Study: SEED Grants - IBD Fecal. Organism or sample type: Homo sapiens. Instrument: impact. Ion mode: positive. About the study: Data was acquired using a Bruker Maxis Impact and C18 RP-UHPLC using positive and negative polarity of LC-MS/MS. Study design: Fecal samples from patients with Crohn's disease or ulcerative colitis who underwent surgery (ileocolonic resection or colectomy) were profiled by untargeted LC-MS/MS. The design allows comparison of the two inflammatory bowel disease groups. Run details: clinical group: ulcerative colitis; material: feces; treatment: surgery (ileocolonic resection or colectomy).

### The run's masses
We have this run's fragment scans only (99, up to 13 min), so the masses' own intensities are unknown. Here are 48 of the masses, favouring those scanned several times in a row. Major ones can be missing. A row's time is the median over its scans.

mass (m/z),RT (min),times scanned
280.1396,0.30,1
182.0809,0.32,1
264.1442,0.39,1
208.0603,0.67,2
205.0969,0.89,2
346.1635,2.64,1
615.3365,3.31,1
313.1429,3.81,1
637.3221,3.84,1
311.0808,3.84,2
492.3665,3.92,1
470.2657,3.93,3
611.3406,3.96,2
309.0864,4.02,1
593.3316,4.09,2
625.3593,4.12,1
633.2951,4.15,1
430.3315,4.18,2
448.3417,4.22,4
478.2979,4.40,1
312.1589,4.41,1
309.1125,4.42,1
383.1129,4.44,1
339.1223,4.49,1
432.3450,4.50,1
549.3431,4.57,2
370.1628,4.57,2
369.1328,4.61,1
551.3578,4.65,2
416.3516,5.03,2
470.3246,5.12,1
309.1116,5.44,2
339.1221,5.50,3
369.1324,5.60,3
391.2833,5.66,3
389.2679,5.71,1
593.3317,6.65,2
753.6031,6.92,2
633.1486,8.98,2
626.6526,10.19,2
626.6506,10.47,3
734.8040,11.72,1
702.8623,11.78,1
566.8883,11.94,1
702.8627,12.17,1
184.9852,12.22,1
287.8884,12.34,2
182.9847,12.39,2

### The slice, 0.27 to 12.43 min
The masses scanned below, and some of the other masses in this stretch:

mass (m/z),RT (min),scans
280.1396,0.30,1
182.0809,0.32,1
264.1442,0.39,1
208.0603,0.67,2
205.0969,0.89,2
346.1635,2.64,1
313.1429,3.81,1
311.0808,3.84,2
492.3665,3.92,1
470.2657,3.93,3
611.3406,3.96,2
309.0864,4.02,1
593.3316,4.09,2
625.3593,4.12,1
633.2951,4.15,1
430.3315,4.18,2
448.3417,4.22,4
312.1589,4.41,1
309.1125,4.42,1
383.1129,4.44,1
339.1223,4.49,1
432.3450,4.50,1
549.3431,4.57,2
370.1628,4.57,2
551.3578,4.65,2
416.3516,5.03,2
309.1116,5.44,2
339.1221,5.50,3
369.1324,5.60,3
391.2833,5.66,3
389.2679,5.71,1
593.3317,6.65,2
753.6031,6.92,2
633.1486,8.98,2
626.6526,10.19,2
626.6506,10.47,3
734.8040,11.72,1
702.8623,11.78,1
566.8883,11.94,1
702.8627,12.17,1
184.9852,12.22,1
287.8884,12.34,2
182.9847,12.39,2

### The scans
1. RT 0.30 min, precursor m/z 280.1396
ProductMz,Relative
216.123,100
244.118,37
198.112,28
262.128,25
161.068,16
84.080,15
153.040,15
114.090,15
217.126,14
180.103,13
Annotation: Ion formula C11H22NO7+; adduct and structure open. A better scan would help confirm this.

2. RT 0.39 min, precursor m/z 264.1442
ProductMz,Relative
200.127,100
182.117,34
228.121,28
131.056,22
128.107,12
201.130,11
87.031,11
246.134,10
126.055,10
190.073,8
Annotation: Ion C11H22NO6+, likely [M+H]+ of C11H21NO6; structure open. A better scan would help confirm this.
Candidates for C11H21NO6 [M+H]+, with the chance of each:
- CC(C)CC(NCC(=O)C(O)C(O)CO)C(=O)O: 0.11
- not listed: 0.89
Fragment ions:
- 126.055 C6H8NO2+
- 182.117 C10H16NO2+
- 200.127 C10H18NO3+ (loss of CH2O2 + H2O)
- 228.121 C11H18NO4+ (loss of 2 H2O)

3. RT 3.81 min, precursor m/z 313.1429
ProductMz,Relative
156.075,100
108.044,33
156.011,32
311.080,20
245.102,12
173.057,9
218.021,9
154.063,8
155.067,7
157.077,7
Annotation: Low-mass fragments fit 156.075 C6H10N3O2+, 108.044 C6H6NO+. No confident formula. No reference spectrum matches.

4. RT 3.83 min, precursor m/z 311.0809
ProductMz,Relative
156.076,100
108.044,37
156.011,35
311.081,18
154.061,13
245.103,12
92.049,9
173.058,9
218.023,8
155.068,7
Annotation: [M+H]+ of C12H14N4O4S, probably Sulfadimethoxine, COc1cc(NS(=O)(=O)c2ccc(N)cc2)nc(OC)n1. Class: Benzene and substituted derivatives.
Candidates for C12H14N4O4S [M+H]+, with the chance of each:
- Sulfadimethoxine, COc1cc(NS(=O)(=O)c2ccc(N)cc2)nc(OC)n1: 0.79
- sulphamoprine, COc1cc(OC)nc(NS(=O)(=O)c2ccc(N)cc2)n1: 0.09
- Sulfadoxine, COc1ncnc(NS(=O)(=O)c2ccc(N)cc2)c1OC: 0.05
- not listed: 0.07
Fragment ions:
- 92.049 C6H6N+ from *c1ccc(N)cc1
- 108.044 C6H6NO+
- 154.061 C6H8N3O2+ from *Nc1cc(OC)nc(OC)n1
- 156.011 C6H6NO2S+ from *S(=O)(=O)c1ccc(N)cc1
- 156.076 C6H10N3O2+ from *Nc1cc(OC)nc(OC)n1
- 245.103 C12H13N4O2+ (loss of H2O2S)
- 311.081 C12H15N4O4S+ (precursor)

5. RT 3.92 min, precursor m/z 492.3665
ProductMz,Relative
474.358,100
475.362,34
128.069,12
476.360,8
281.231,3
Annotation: Tentative composition C29H50NO5+. A better scan would help confirm this.

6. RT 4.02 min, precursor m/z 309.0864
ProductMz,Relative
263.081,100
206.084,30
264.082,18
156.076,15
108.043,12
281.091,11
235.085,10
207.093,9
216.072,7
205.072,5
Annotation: [M+H]+ of C17H12N2O4, probably Flazin, O=C(O)c1cc2c([nH]c3ccccc32)c(-c2ccc(CO)o2)n1.
Candidates for C17H12N2O4 [M+H]+, with the chance of each:
- Flazin, O=C(O)c1cc2c([nH]c3ccccc32)c(-c2ccc(CO)o2)n1: 0.80
- not listed: 0.20
Fragment ions:
- 108.043 C6H6NO+
- 235.085 C15H11N2O+ (loss of C2H2O3)
- 263.081 C16H11N2O2+ (loss of CH2O2)

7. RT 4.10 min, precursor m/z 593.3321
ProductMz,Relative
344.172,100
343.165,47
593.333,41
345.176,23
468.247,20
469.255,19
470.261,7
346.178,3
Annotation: Ion C33H45N4O6+, likely [M+H]+ of C33H44N4O6; structure open. Class: Tetrapyrroles and derivatives.
Candidates for C33H44N4O6 [M+H]+, with the chance of each:
- CCC1=C(C)C(Cc2[nH]c(C=C3N=C(CC4NC(=O)C(C)C4CC)C(C)=C3CCC(=O)O)c(CCC(=O)O)c2C)NC1=O (in silico): 0.16
- not listed: 0.84
Fragment ions:
- 343.165 C22H21N3O+•
- 344.172 C22H22N3O+
- 469.255 C28H37O6+
- 593.333 C33H45N4O6+ (precursor)

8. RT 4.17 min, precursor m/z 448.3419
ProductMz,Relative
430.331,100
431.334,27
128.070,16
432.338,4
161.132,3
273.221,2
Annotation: Ion formula C27H46NO4+; adduct and structure open. A better scan would help confirm this.

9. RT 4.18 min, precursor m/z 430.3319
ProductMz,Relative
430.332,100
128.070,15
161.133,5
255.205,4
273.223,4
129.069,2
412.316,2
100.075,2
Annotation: Low-mass fragments fit 129.069 C10H9+, 128.070 C6H10NO2+, 100.075 C5H10NO+. No confident formula. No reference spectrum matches.

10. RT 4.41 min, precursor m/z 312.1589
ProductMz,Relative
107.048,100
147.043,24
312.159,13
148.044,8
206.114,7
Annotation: Tentative composition C19H22NO3+.
Fragment ions:
- 107.048 C7H7O+
- 147.043 C9H7O2+
- 312.159 C19H22NO3+ (precursor)

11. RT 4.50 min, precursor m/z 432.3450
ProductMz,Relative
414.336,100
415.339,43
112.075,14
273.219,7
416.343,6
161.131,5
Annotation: Tentative composition C27H46NO3+. A better scan would help confirm this.

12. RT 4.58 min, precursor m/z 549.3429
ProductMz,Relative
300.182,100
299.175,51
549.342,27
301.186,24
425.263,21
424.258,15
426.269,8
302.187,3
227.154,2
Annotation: Ion C32H45N4O4+, likely [M+H]+ of C32H44N4O4; structure open. A better scan would help confirm this.
Fragment ions:
- 300.182 C18H24N2O2+•
- 425.263 C25H35N3O3+•

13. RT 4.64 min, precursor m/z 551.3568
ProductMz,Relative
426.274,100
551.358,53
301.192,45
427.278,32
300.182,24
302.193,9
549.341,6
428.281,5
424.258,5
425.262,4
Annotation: Tentative composition C32H47N4O4+.
Fragment ions:
- 300.182 C18H24N2O2+•
- 551.358 C32H47N4O4+ (precursor)

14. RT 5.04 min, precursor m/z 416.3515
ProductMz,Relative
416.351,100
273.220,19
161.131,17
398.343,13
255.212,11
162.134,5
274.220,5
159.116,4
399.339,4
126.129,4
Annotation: Ion formula C27H46NO2+; adduct and structure open. A better scan would help confirm this.

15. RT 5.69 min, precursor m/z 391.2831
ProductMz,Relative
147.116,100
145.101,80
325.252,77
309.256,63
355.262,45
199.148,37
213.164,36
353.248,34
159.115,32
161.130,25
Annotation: Tentatively 12-Ketolithocholic acid, CC(CCC(=O)O)C1CCC2C3CCC4CC(O)CCC4(C)C3CC(=O)C12C (C24H38O4, [M+H]+).
Candidates for C24H38O4 [M+H]+, with the chance of each:
- 12-Ketolithocholic acid, CC(CCC(=O)O)C1CCC2C3CCC4CC(O)CCC4(C)C3CC(=O)C12C: 0.52
- 7beta-Hydroxy-12-oxo-5beta-cholan-24-oic Acid, CC(CCC(=O)O)C1CCC2C3C(O)CC4CCCCC4(C)C3CC(=O)C12C: 0.04
- not listed: 0.44
Fragment ions:
- 145.101 C11H13+
- 147.116 C11H15+
- 159.115 C12H15+
- 161.130 C12H17+
- 309.256 C23H33+

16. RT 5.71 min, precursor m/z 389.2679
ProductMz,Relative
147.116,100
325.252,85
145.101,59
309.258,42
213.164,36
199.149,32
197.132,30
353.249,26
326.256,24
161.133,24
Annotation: Ion formula C24H37O4+; adduct and structure open. This ion alone may not settle the call.

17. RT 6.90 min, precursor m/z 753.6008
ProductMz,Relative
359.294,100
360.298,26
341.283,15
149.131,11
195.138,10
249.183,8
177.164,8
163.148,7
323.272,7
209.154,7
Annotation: Ion formula C48H81O6+; adduct and structure open.

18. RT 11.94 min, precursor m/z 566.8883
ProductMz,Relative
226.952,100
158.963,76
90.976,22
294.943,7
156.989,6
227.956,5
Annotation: Reads as salt cluster ion.

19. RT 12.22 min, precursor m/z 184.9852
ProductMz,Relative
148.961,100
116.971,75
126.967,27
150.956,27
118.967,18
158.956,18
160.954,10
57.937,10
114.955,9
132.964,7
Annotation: Reads as inorganic or metal-containing ion.

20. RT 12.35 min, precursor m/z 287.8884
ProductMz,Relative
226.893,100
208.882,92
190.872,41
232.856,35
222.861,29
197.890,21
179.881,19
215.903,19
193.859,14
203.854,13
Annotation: Reads as inorganic or metal-containing ion.

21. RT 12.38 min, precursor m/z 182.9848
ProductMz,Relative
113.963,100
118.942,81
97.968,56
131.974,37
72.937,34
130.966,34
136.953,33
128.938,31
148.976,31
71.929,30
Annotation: Reads as inorganic or metal-containing ion.

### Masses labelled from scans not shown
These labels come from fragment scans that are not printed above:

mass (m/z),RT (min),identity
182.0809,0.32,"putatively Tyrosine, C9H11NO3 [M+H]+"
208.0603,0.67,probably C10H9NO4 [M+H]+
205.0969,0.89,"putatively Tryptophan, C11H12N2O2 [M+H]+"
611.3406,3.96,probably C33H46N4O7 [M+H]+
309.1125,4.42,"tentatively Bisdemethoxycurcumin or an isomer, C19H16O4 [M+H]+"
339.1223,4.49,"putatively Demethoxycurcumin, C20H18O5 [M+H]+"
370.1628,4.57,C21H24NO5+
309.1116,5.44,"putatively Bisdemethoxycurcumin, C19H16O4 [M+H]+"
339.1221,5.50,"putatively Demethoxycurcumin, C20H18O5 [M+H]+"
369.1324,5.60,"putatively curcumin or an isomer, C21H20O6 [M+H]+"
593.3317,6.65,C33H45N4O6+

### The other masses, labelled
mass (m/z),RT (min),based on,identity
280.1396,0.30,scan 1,probably C11H22NO7+
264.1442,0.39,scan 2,probably C11H21NO6 [M+H]+
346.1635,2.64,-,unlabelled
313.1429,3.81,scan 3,unlabelled
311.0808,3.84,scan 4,"likely Sulfadimethoxine, C12H14N4O4S [M+H]+, often an added standard"
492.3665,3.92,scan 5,tentatively C29H50NO5+
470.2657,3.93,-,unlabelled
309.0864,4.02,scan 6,"likely Flazin, C17H12N2O4 [M+H]+"
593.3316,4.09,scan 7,probably C33H44N4O6 [M+H]+
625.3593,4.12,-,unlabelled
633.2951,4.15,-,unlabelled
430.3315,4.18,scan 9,unlabelled
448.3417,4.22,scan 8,probably C27H46NO4+
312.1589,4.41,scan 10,tentatively C19H22NO3+
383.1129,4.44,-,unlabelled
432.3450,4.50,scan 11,tentatively C27H46NO3+
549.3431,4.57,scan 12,probably C32H44N4O4 [M+H]+
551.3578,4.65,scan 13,tentatively C32H47N4O4+
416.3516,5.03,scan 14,probably C27H46NO2+
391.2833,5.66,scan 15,"tentatively 12-Ketolithocholic acid, C24H38O4 [M+H]+"
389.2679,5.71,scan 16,probably C24H37O4+
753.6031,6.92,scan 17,probably C48H81O6+
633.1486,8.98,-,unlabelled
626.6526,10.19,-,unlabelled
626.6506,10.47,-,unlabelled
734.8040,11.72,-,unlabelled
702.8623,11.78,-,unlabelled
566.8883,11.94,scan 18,probably a salt cluster ion
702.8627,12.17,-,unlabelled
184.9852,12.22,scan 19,probably an inorganic or metal-containing ion
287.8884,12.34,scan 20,probably an inorganic or metal-containing ion
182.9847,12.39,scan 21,probably an inorganic or metal-containing ion